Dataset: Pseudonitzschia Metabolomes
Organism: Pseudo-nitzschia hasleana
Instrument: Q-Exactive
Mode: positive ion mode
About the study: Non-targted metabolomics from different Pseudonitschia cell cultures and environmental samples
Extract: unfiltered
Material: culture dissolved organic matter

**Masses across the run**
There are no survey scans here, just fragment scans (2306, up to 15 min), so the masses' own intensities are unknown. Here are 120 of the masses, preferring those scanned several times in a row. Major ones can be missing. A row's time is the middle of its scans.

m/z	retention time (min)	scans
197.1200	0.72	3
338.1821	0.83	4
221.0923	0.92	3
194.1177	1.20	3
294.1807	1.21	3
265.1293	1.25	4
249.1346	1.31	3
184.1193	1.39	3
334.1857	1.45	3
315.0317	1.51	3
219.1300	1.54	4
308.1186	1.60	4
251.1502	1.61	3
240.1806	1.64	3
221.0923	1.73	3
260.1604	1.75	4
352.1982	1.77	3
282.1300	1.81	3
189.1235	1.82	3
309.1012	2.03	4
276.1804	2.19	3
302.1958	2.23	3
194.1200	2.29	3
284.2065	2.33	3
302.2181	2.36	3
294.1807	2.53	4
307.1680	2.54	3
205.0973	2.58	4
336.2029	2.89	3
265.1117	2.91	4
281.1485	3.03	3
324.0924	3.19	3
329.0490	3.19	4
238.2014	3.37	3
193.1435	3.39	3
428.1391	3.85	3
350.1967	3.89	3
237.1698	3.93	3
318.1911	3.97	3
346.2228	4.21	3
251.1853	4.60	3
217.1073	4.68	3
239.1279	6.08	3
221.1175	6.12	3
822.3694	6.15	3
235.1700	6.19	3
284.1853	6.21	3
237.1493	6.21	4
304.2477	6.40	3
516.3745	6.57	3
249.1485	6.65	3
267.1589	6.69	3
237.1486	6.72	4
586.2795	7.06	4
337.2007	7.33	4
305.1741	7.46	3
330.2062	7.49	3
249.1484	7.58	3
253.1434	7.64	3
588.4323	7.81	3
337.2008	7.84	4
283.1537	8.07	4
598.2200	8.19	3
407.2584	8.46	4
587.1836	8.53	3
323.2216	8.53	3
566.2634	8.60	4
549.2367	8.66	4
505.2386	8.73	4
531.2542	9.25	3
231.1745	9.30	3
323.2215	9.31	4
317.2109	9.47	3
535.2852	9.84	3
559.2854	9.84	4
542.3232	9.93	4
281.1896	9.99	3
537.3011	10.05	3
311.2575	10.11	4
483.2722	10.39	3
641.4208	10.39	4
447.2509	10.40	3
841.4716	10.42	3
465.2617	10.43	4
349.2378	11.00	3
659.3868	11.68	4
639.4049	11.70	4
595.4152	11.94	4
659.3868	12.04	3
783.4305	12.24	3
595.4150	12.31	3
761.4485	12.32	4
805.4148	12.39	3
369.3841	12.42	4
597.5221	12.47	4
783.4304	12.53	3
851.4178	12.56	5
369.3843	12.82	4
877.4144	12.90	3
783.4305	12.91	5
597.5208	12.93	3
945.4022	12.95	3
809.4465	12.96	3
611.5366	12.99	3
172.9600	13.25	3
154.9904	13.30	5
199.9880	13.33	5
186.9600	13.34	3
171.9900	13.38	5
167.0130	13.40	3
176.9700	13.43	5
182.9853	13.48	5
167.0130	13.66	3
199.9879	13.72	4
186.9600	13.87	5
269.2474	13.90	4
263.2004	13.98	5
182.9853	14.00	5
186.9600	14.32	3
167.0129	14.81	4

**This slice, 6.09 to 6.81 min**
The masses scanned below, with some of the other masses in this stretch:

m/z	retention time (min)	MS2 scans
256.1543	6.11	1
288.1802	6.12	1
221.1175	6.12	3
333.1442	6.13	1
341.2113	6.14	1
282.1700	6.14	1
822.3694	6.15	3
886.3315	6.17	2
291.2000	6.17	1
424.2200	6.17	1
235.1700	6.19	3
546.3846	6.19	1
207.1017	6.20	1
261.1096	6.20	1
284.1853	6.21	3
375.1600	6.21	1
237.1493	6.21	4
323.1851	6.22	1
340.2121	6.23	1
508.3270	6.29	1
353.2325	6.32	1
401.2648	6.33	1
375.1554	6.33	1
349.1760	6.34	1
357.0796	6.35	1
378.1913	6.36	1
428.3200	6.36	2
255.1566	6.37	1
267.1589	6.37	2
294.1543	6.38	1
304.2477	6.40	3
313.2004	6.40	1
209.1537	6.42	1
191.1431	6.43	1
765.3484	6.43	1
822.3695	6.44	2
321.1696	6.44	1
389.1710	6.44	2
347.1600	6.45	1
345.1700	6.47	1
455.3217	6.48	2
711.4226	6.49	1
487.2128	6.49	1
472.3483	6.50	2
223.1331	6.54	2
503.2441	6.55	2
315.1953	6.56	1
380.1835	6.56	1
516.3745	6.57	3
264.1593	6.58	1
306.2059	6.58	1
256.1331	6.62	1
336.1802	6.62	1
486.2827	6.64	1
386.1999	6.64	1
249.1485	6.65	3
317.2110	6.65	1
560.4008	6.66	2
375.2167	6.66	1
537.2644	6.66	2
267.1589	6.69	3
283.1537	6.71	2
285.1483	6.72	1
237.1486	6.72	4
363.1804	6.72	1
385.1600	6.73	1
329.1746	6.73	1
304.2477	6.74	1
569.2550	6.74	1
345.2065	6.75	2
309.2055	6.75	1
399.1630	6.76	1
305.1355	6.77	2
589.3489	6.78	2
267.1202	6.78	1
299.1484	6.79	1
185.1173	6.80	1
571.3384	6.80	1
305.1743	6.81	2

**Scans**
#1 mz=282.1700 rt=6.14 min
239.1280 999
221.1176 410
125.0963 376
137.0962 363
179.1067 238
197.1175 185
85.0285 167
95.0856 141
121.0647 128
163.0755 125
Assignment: Composition C15H24NO4+; not identified further. Confidence 1.00.
Peak formulas, by exact mass:
  239.1280 C13H19O4+ loss of C2H5N
  221.1176 C13H17O3+ loss of C2H7NO
  197.1175 C11H17O3+ loss of C4H7NO
  179.1067 C11H15O2+
  163.0755 C10H11O2+
  137.0962 C9H13O+
  125.0963 C8H13O+
  121.0647 C8H9O+
  95.0856 C7H11+
  85.0285 C4H5O2+

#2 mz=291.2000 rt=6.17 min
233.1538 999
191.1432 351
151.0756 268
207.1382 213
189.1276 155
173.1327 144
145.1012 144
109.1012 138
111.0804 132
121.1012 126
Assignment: No formula scored well. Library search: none.

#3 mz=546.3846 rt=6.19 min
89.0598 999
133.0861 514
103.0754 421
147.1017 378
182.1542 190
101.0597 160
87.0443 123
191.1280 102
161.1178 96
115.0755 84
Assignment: C25H56NO11+; most likely C25H52O11 as [M+NH4]+. No structure assigned. Confidence 0.94. Likely class: Organooxygen compounds.
Peak formulas, by exact mass:
  191.1280 C9H19O4+
  182.1542 C11H20NO+
  161.1178 C8H17O3+
  147.1017 C7H15O3+
  133.0861 C6H13O3+
  115.0755 C6H11O2+
  103.0754 C5H11O2+
  101.0597 C5H9O2+
  89.0598 C4H9O2+
  87.0443 C4H7O2+

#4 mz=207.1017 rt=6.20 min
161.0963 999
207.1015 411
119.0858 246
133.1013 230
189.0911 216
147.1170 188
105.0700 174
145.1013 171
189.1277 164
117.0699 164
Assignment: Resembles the [M+H]+ spectrum of Terrecyclic Acid (C=C1C(=O)CC2C3CCC(C(=O)O)C12CC3(C)C, m/z 249.1485); the precursor differs by -C3H6. So [M+H]+ of C12H14O3. The formula is firmer than the structure.
Peak formulas, by exact mass:
  207.1015 C12H15O3+ (precursor)
  189.0911 C12H13O2+ loss of H2O
  161.0963 C11H13O+ loss of CH2O2
  145.1013 C11H13+ loss of CH2O3
  133.1013 C10H13+ loss of C2H2O3
  119.0858 C9H11+ loss of C3H4O3
  117.0699 C9H9+ loss of C3H6O3
  105.0700 C8H9+

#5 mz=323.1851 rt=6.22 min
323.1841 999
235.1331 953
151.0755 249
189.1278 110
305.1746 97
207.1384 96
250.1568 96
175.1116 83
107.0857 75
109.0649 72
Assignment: Composition C18H27O5+; not identified further. Confidence 1.00.
Peak formulas, by exact mass:
  323.1841 C18H27O5+ (precursor)
  305.1746 C18H25O4+ loss of H2O
  250.1568 C15H22O3+•
  235.1331 C14H19O3+ loss of C4H8O2
  207.1384 C13H19O2+
  189.1278 C13H17O+
  175.1116 C12H15O+
  151.0755 C9H11O2+
  109.0649 C7H9O+
  107.0857 C8H11+

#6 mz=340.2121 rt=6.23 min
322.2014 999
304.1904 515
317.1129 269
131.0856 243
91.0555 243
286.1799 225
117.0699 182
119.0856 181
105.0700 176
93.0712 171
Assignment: Composition C18H30NO5+; not identified further. Confidence 1.00.
Peak formulas, by exact mass:
  322.2014 C18H28NO4+ loss of H2O
  304.1904 C18H26NO3+ loss of 2 H2O
  286.1799 C18H24NO2+ loss of 3 H2O
  131.0856 C10H11+
  119.0856 C9H11+
  117.0699 C9H9+
  105.0700 C8H9+

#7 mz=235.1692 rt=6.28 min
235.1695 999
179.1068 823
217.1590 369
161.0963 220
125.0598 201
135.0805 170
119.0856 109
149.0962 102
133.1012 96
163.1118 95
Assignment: C15H23O2+; most likely C15H22O2 as [M+H]+. No structure assigned. Confidence 0.72.
Peak formulas, by exact mass:
  235.1695 C15H23O2+ (precursor)
  217.1590 C15H21O+ loss of H2O
  179.1068 C11H15O2+ loss of C4H8
  163.1118 C11H15O+ loss of C4H8O
  161.0963 C11H13O+ loss of C4H10O
  149.0962 C10H13O+ loss of C5H10O
  135.0805 C9H11O+
  133.1012 C10H13+
  125.0598 C7H9O2+
  119.0856 C9H11+

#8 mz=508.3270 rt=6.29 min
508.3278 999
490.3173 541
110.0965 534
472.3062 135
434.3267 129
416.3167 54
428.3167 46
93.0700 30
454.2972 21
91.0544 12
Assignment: Composition C28H46NO7+; not identified further. Confidence 1.00.
Peak formulas, by exact mass:
  508.3278 C28H46NO7+ (precursor)
  490.3173 C28H44NO6+ loss of H2O
  472.3062 C28H42NO5+ loss of 2 H2O
  434.3267 C26H44NO4+ loss of C2H2O3
  428.3167 C27H42NO3+ loss of CH4O4
  416.3167 C26H42NO3+ loss of C2H4O4
  110.0965 C7H12N+
  93.0700 C7H9+

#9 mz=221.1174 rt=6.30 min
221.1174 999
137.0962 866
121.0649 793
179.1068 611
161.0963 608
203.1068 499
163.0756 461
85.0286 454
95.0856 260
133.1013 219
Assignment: Composition C13H17O3+; not identified further. Confidence 1.00.
Peak formulas, by exact mass:
  221.1174 C13H17O3+ (precursor)
  203.1068 C13H15O2+ loss of H2O
  179.1068 C11H15O2+ loss of C2H2O
  163.0756 C10H11O2+ loss of C3H6O
  161.0963 C11H13O+ loss of C2H4O2
  137.0962 C9H13O+ loss of C4H4O2
  133.1013 C10H13+ loss of C3H4O3
  121.0649 C8H9O+
  95.0856 C7H11+
  85.0286 C4H5O2+

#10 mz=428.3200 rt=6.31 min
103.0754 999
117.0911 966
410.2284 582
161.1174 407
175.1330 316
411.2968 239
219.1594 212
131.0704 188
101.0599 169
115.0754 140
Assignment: C20H46NO8+; most likely C20H42O8 as [M+NH4]+. No structure assigned. Confidence 0.94.
Peak formulas, by exact mass:
  411.2968 C20H43O8+ loss of NH3
  219.1594 C11H23O4+
  175.1330 C9H19O3+
  161.1174 C8H17O3+
  131.0704 C6H11O3+
  117.0911 C6H13O2+
  115.0754 C6H11O2+
  103.0754 C5H11O2+
  101.0599 C5H9O2+

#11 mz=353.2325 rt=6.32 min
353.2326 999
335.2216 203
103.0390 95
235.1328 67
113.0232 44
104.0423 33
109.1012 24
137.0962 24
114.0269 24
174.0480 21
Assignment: Composition C20H33O5+; not identified further. Confidence 1.00.
Peak formulas, by exact mass:
  353.2326 C20H33O5+ (precursor)
  335.2216 C20H31O4+ loss of H2O
  235.1328 C14H19O3+
  137.0962 C9H13O+
  113.0232 C5H5O3+
  109.1012 C8H13+
  103.0390 C4H7O3+

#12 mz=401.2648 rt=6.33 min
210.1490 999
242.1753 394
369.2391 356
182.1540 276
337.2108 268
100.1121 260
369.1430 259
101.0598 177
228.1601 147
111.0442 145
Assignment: C20H37N2O6+; most likely C20H36N2O6 as [M+H]+. No structure assigned. Confidence 0.96. Likely class: Fatty Acyls.
Ranked candidates for C20H36N2O6 [M+H]+:
  COC(=O)CCCCC(=O)NCCCCCCNC(=O)CCCCC(=O)OC 0.24
  O=C(O)CCCCCC(=O)NCCCCCCNC(=O)CCCCCC(=O)O 0.03
  none of these 0.73
Peak formulas, by exact mass:
  369.2391 C19H33N2O5+ loss of CH4O
  242.1753 C13H24NO3+
  228.1601 C12H22NO3+
  210.1490 C12H20NO2+
  182.1540 C11H20NO+
  111.0442 C6H7O2+
  101.0598 C5H9O2+
  100.1121 C6H14N+

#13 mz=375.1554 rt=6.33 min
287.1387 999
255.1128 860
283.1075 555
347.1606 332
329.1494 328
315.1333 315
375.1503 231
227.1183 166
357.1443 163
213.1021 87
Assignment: C19H23N2O6+; most likely C19H22N2O6 as [M+H]+. No structure assigned. Confidence 0.91.
Ranked candidates for C19H22N2O6 [M+H]+:
  COC(=O)CCc1c(C=O)[nH]c(C=C2NC(=O)C(CCC(=O)O)=C2C)c1C (in silico) 0.08
  Cc1c(C=O)[nH]c(Cc2[nH]c(C=O)c(C)c2CCC(=O)O)c1CCC(=O)O 0.04
  COC(=O)CCc1c(C=C2NC(=O)C(C)=C2CCC(=O)O)[nH]c(C=O)c1C (in silico) 0.03
  COC(=O)CCC1=C(C)C(=O)NC1=Cc1[nH]c(C=O)c(C)c1CCC(=O)O (in silico) 0.03
  none of these 0.82
Peak formulas, by exact mass:
  357.1443 C19H21N2O5+ loss of H2O
  347.1606 C18H23N2O5+ loss of CO
  329.1494 C18H21N2O4+ loss of CH2O2
  315.1333 C17H19N2O4+ loss of C2H4O2
  287.1387 C16H19N2O3+ loss of C3H4O3
  283.1075 C16H15N2O3+ loss of C3H8O3
  255.1128 C15H15N2O2+
  227.1183 C14H15N2O+
  213.1021 C13H13N2O+

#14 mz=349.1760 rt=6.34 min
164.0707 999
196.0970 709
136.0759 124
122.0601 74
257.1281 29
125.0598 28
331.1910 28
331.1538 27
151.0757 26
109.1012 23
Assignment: Best ion formula, uncertain: C18H25N2O5+. Confidence 0.79.
Peak formulas, by exact mass:
  196.0970 C10H14NO3+
  164.0707 C9H10NO2+
  136.0759 C8H10NO+
  122.0601 C7H8NO+

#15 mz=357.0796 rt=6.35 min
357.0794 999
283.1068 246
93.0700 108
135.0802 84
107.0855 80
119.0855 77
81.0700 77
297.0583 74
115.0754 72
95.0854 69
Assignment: Mass differences fit C2H4O2 to 297.0583. Small ions: 119.0855 C9H11+, 115.0754 C6H11O2+, 107.0855 C8H11+, 95.0854 C7H11+, 93.0700 C7H9+, 81.0700 C6H9+. No formula scored well. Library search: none.

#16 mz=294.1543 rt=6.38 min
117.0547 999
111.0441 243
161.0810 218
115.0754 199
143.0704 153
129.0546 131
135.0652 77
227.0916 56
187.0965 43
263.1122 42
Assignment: C12H24NO7+; most likely C12H20O7 as [M+NH4]+. No structure assigned. Confidence 0.99.
Peak formulas, by exact mass:
  263.1122 C11H19O7+ loss of CH5N
  227.0916 C11H15O5+
  187.0965 C9H15O4+
  161.0810 C7H13O4+
  143.0704 C7H11O3+
  135.0652 C5H11O4+
  129.0546 C6H9O3+
  117.0547 C5H9O3+
  115.0754 C6H11O2+
  111.0441 C6H7O2+

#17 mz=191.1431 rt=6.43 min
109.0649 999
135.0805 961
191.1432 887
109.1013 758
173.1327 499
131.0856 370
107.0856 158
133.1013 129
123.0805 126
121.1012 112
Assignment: Composition C13H19O+; not identified further. Confidence 1.00.
Peak formulas, by exact mass:
  191.1432 C13H19O+ (precursor)
  173.1327 C13H17+ loss of H2O
  135.0805 C9H11O+ loss of C4H8
  133.1013 C10H13+ loss of C3H6O
  131.0856 C10H11+ loss of C3H8O
  123.0805 C8H11O+ loss of C5H8
  121.1012 C9H13+ loss of C4H6O
  109.1013 C8H13+ loss of C5H6O
  109.0649 C7H9O+ loss of C6H10
  107.0856 C8H11+ loss of C5H8O

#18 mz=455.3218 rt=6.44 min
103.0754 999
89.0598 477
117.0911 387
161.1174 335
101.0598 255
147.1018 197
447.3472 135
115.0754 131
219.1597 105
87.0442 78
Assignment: C22H47O9+; most likely C22H46O9 as [M+H]+. No structure assigned. Confidence 0.96. Likely class: Organooxygen compounds.
Ranked candidates for C22H46O9 [M+H]+:
  OCCCOCCCOCCCOCCCOCCCOCCCOCCOCCO (in silico) 0.06
  CC(CO)OCC(C)OCC(C)OCC(C)OCC(C)OCC(C)OCCOCCO (in silico) 0.05
  none of these 0.89
Peak formulas, by exact mass:
  219.1597 C11H23O4+
  161.1174 C8H17O3+
  147.1018 C7H15O3+
  117.0911 C6H13O2+
  115.0754 C6H11O2+
  103.0754 C5H11O2+
  101.0598 C5H9O2+
  89.0598 C4H9O2+
  87.0442 C4H7O2+

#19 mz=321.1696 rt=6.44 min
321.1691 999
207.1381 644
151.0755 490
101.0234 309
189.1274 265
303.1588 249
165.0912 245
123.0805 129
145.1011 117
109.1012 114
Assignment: Composition C18H25O5+; not identified further. Confidence 0.99.
Peak formulas, by exact mass:
  321.1691 C18H25O5+ (precursor)
  303.1588 C18H23O4+ loss of H2O
  207.1381 C13H19O2+
  189.1274 C13H17O+
  165.0912 C10H13O2+
  151.0755 C9H11O2+
  145.1011 C11H13+
  123.0805 C8H11O+
  109.1012 C8H13+
  101.0234 C4H5O3+

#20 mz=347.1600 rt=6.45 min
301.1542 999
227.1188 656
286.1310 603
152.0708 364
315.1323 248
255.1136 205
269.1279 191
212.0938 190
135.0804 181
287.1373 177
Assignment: C18H23N2O5+; most likely C18H22N2O5 as [M+H]+. No structure assigned. Confidence 0.75.
Peak formulas, by exact mass:
  301.1542 C17H21N2O3+ loss of CH2O2
  286.1310 C16H18N2O3+•
  269.1279 C16H17N2O2+ loss of C2H6O3
  255.1136 C15H15N2O2+ loss of C3H8O3
  227.1188 C14H15N2O+
  212.0938 C13H12N2O+•
  152.0708 C8H10NO2+
  135.0804 C9H11O+

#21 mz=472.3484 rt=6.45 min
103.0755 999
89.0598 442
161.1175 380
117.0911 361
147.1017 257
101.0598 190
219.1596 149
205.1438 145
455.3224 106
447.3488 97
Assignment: Elutes with scan 18, and the two masses fit one molecule, C22H46O9, as [M+H]+ there and [M+NH4]+ here. So this ion is probably C22H50NO9+.
Peak formulas, by exact mass:
  455.3224 C22H47O9+ loss of NH3
  219.1596 C11H23O4+
  205.1438 C10H21O4+
  161.1175 C8H17O3+
  147.1017 C7H15O3+
  117.0911 C6H13O2+
  103.0755 C5H11O2+
  101.0598 C5H9O2+
  89.0598 C4H9O2+

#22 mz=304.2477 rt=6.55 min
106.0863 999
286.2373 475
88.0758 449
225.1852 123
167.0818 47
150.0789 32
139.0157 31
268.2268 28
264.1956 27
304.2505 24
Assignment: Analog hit: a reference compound | O=C(CCCCCCCCCO)N(CCO)CCO | [M+H]+ | delta +28.0313 | +C2H4. So [M+H]+ of C16H33NO4. Treat the relationship as a lead only.
Peak formulas, by exact mass:
  304.2505 C16H34NO4+ (precursor)
  286.2373 C16H32NO3+ loss of H2O
  268.2268 C16H30NO2+ loss of 2 H2O
  106.0863 C4H12NO2+
  88.0758 C4H10NO+

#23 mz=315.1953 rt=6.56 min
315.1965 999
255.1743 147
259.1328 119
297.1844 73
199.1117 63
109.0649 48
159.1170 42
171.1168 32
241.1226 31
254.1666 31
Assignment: Composition C20H27O3+; not identified further. Confidence 0.99.
Peak formulas, by exact mass:
  315.1965 C20H27O3+ (precursor)
  297.1844 C20H25O2+ loss of H2O
  259.1328 C16H19O3+ loss of C4H8
  255.1743 C18H23O+ loss of C2H4O2
  254.1666 C18H22O+•
  241.1226 C16H17O2+ loss of C4H10O
  199.1117 C14H15O+
  171.1168 C13H15+
  159.1170 C12H15+
  109.0649 C7H9O+

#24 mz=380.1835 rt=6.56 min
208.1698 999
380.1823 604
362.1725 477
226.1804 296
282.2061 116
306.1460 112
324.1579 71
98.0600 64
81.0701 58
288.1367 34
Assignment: Mass differences fit H2O to 362.1725, H3PO4 to 282.2061. Formula candidates: C16H31NO7P+, score 0.52; C21H27NNaO4+, score 0.32. Top candidate: [M+H]+ of C16H30NO7P. If C16H31NO7P+: assigned product ions: 362.1725 C16H29NO6P+, 324.1579 C13H27NO6P+, 306.1460 C13H25NO5P+, 282.2061 C16H28NO3+, 226.1804 C13H24NO2+, 208.1698 C13H22NO+, 98.0600 C5H8NO+, 81.0701 C6H9+. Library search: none.

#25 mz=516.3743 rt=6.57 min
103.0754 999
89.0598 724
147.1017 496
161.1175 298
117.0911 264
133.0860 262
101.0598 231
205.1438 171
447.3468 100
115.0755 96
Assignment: C24H54NO10+; most likely C24H50O10 as [M+NH4]+. No structure assigned. Confidence 0.99. Likely class: Organooxygen compounds.
Peak formulas, by exact mass:
  205.1438 C10H21O4+
  161.1175 C8H17O3+
  147.1017 C7H15O3+
  133.0860 C6H13O3+
  117.0911 C6H13O2+
  115.0755 C6H11O2+
  103.0754 C5H11O2+
  101.0598 C5H9O2+
  89.0598 C4H9O2+

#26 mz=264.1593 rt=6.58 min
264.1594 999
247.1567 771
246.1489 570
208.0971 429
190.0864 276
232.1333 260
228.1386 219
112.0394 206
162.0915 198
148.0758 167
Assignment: Composition C15H22NO3+; not identified further. Confidence 1.00.
Peak formulas, by exact mass:
  264.1594 C15H22NO3+ (precursor)
  247.1567 C15H21NO2+•
  246.1489 C15H20NO2+ loss of H2O
  232.1333 C14H18NO2+ loss of CH4O
  228.1386 C15H18NO+ loss of 2 H2O
  208.0971 C11H14NO3+ loss of C4H8
  190.0864 C11H12NO2+ loss of C4H10O
  162.0915 C10H12NO+
  148.0758 C9H10NO+
  112.0394 C5H6NO2+

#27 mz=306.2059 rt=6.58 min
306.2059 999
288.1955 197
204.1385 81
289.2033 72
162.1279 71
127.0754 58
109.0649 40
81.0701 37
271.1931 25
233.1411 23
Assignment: C18H28NO3+; most likely C18H27NO3 as [M+H]+. No structure assigned. Confidence 0.78.
Peak formulas, by exact mass:
  306.2059 C18H28NO3+ (precursor)
  289.2033 C18H27NO2+•
  288.1955 C18H26NO2+ loss of H2O
  271.1931 C18H25NO+•
  233.1411 C14H19NO2+•
  204.1385 C13H18NO+
  162.1279 C11H16N+
  127.0754 C7H11O2+
  109.0649 C7H9O+
  81.0701 C6H9+

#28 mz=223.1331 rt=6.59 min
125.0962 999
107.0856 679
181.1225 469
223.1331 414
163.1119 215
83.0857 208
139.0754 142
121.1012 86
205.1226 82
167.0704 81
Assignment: Composition C13H19O3+; not identified further. Confidence 1.00.
Peak formulas, by exact mass:
  223.1331 C13H19O3+ (precursor)
  205.1226 C13H17O2+ loss of H2O
  181.1225 C11H17O2+ loss of C2H2O
  167.0704 C9H11O3+ loss of C4H8
  163.1119 C11H15O+ loss of C2H4O2
  139.0754 C8H11O2+ loss of C5H8O
  125.0962 C8H13O+ loss of C5H6O2
  121.1012 C9H13+
  107.0856 C8H11+
  83.0857 C6H11+

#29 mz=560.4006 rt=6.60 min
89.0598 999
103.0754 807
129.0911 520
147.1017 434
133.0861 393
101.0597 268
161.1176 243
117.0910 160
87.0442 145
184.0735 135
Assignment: C26H58NO11+; most likely C26H54O11 as [M+NH4]+. No structure assigned. Confidence 0.94. Likely class: Organooxygen compounds.
Peak formulas, by exact mass:
  161.1176 C8H17O3+
  147.1017 C7H15O3+
  133.0861 C6H13O3+
  129.0911 C7H13O2+
  117.0910 C6H13O2+
  103.0754 C5H11O2+
  101.0597 C5H9O2+
  89.0598 C4H9O2+
  87.0442 C4H7O2+

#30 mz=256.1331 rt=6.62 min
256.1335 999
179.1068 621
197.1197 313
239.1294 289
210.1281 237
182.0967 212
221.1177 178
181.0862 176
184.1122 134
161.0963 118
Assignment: Composition C16H18NO2+; not identified further. Confidence 0.99.
Peak formulas, by exact mass:
  256.1335 C16H18NO2+ (precursor)
  210.1281 C15H16N+ loss of CH2O2
  197.1197 C14H15N+•
  184.1122 C13H14N+ loss of C3H4O2
  182.0967 C13H12N+ loss of C3H6O2
  179.1068 C11H15O2+ loss of C5H3N
  161.0963 C11H13O+ loss of C5H5NO

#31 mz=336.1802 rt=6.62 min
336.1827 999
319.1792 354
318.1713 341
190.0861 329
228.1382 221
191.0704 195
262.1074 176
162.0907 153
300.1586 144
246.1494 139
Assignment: Best ion formula, uncertain: C18H26NO5+. Confidence 0.63.
Peak formulas, by exact mass:
  336.1827 C18H26NO5+ (precursor)
  319.1792 C18H25NO4+•
  318.1713 C18H24NO4+ loss of H2O
  300.1586 C18H22NO3+ loss of 2 H2O
  262.1074 C14H16NO4+ loss of C4H10O
  246.1494 C15H20NO2+ loss of C3H6O3
  228.1382 C15H18NO+
  191.0704 C11H11O3+
  190.0861 C11H12NO2+
  162.0907 C10H12NO+

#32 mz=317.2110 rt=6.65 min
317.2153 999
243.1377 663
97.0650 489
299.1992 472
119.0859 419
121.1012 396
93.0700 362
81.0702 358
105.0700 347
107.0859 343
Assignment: Small ions: 121.1012 C9H13+, 119.0859 C9H11+, 107.0859 C8H11+, 105.0700 C8H9+, 97.0650 C6H9O+, 93.0700 C7H9+, 81.0702 C6H9+. No formula scored well. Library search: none.

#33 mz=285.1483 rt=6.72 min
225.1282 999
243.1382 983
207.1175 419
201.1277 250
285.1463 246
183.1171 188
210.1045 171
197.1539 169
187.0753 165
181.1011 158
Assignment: Composition C18H21O3+; not identified further. Confidence 0.95.
Peak formulas, by exact mass:
  285.1463 C18H21O3+ (precursor)
  243.1382 C16H19O2+ loss of C2H2O
  225.1282 C16H17O+ loss of C2H4O2
  210.1045 C15H14O+•
  207.1175 C16H15+ loss of C2H6O3
  201.1277 C14H17O+ loss of C4H4O2
  187.0753 C12H11O2+ loss of C6H10O
  183.1171 C14H15+
  181.1011 C14H13+

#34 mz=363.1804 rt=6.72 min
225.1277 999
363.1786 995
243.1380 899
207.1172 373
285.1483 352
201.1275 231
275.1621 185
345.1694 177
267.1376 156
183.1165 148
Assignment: C20H27O6+; most likely C20H26O6 as [M+H]+. No structure assigned. Confidence 0.97.
Ranked candidates for C20H26O6 [M+H]+:
  CC(=O)OCC1(C)C(OC(C)=O)C2=C(C)C3(CC3)C(C)(O)C(=O)C23CC31 0.07
  CC(=O)OCC1(C)C(C)=C2C(=O)C(C)(O)C3(CC3)C(C)=C2C1OC(C)=O 0.05
  none of these 0.88
Peak formulas, by exact mass:
  363.1786 C20H27O6+ (precursor)
  345.1694 C20H25O5+ loss of H2O
  285.1483 C18H21O3+ loss of C2H6O3
  267.1376 C18H19O2+
  243.1380 C16H19O2+
  225.1277 C16H17O+
  201.1275 C14H17O+
  183.1165 C14H15+

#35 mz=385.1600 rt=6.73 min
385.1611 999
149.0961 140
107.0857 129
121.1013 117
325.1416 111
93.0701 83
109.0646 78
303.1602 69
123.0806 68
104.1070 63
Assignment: Small ions: 149.0961 C10H13O+, 123.0806 C8H11O+, 121.1013 C9H13+, 107.0857 C8H11+, 104.1070 C5H14NO+, 93.0701 C7H9+. Commonly read as 104.1070 (choline), though other structures fit. Formula candidates: C17H25N2O8+, score 0.39. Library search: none.

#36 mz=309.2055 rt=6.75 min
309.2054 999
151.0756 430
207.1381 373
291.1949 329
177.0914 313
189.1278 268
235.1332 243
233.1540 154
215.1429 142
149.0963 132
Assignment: Best ion formula, uncertain: C18H29O4+. Another ion of the same compound would help confirm this. Confidence 0.87.
Peak formulas, by exact mass:
  309.2054 C18H29O4+ (precursor)
  291.1949 C18H27O3+ loss of H2O
  235.1332 C14H19O3+ loss of C4H10O
  233.1540 C15H21O2+ loss of C3H8O2
  215.1429 C15H19O+
  207.1381 C13H19O2+
  189.1278 C13H17O+
  177.0914 C11H13O2+
  151.0756 C9H11O2+
  149.0963 C10H13O+

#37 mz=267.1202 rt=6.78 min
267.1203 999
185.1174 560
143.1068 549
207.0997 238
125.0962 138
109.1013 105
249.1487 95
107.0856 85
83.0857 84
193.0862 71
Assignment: C12H20NaO5+; most likely C12H20O5 as [M+Na]+. No structure assigned. Confidence 0.93.
Peak formulas, by exact mass:
  267.1203 C12H20NaO5+ (precursor)
  207.0997 C10H16NaO3+ loss of C2H4O2
  193.0862 C11H13O3+
  185.1174 C10H17O3+ loss of C2H3NaO2
  143.1068 C8H15O2+
  125.0962 C8H13O+
  109.1013 C8H13+
  107.0856 C8H11+
  83.0857 C6H11+

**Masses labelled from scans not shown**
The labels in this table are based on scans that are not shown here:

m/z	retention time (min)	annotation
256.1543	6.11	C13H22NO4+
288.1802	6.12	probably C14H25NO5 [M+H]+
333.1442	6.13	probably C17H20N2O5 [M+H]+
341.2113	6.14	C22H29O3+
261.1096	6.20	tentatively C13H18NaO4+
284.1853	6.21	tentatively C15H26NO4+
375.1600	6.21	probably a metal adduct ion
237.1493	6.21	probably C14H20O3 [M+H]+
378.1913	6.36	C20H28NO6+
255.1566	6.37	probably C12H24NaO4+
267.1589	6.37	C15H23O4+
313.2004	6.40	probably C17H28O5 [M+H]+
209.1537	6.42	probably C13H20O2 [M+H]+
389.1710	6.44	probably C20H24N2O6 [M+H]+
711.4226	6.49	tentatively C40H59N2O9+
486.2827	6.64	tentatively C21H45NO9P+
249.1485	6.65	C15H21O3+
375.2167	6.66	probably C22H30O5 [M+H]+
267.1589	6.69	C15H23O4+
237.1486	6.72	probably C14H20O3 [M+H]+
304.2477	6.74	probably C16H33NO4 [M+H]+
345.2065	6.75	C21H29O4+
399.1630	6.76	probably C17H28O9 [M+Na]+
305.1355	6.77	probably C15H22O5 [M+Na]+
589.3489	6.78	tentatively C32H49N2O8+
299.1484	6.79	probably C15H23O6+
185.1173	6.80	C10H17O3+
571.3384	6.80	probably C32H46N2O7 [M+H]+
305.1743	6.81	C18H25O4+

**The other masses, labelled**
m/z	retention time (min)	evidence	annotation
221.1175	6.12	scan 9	C13H17O3+
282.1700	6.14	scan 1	C15H24NO4+
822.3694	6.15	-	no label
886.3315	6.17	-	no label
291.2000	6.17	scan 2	no label
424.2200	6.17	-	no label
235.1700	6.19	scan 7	probably C15H22O2 [M+H]+
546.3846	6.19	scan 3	probably C25H52O11 [M+NH4]+, in a PEG-type series, so probably a contaminant
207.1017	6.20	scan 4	probably C12H14O3 [M+H]+
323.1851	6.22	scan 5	C18H27O5+
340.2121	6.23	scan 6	C18H30NO5+
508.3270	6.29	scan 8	C28H46NO7+
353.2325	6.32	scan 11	C20H33O5+
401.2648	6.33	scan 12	probably C20H36N2O6 [M+H]+
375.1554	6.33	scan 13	probably C19H22N2O6 [M+H]+
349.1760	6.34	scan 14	tentatively C18H25N2O5+
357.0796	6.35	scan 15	no label
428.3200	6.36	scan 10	probably C20H42O8 [M+NH4]+
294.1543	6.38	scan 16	probably C12H20O7 [M+NH4]+
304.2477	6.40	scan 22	probably C16H33NO4 [M+H]+
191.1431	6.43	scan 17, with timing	probably [M+H-H2O]+ of the molecule that gives 209.1537 (C13H20O2)
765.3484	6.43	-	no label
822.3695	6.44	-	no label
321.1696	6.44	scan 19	C18H25O5+
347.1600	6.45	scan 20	probably C18H22N2O5 [M+H]+
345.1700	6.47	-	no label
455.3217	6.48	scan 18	probably C22H46O9 [M+H]+
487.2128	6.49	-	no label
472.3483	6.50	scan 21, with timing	probably [M+NH4]+ of the molecule that gives 455.3217 (C22H46O9)
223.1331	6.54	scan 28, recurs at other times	C13H19O3+ (perhaps background, or a peak's tail)
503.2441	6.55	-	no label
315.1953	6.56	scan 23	C20H27O3+
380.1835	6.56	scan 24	no label
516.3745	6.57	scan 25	probably C24H50O10 [M+NH4]+
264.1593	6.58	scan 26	C15H22NO3+
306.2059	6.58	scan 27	probably C18H27NO3 [M+H]+
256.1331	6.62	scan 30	C16H18NO2+
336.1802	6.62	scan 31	tentatively C18H26NO5+
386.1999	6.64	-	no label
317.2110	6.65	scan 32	no label
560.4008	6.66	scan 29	probably C26H54O11 [M+NH4]+
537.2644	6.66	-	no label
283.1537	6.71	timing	probably [M+H]+ of the molecule that gives 305.1355 (C15H22O5)
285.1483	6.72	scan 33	C18H21O3+
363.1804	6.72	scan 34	probably C20H26O6 [M+H]+
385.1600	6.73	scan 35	no label
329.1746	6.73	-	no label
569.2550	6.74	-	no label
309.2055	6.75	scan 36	tentatively C18H29O4+
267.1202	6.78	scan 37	probably C12H20O5 [M+Na]+

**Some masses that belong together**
- At 6.42 min, 2 masses probably come from one molecule, C13H20O2: 209.1537 [M+H]+ and 191.1431 [M+H-H2O]+.
- At 6.48 min, 2 masses probably come from one molecule, C22H46O9: 455.3217 [M+H]+ and 472.3483 [M+NH4]+.
- At 6.77 min, 2 masses probably come from one molecule, C15H22O5: 305.1355 [M+Na]+ and 283.1537 [M+H]+.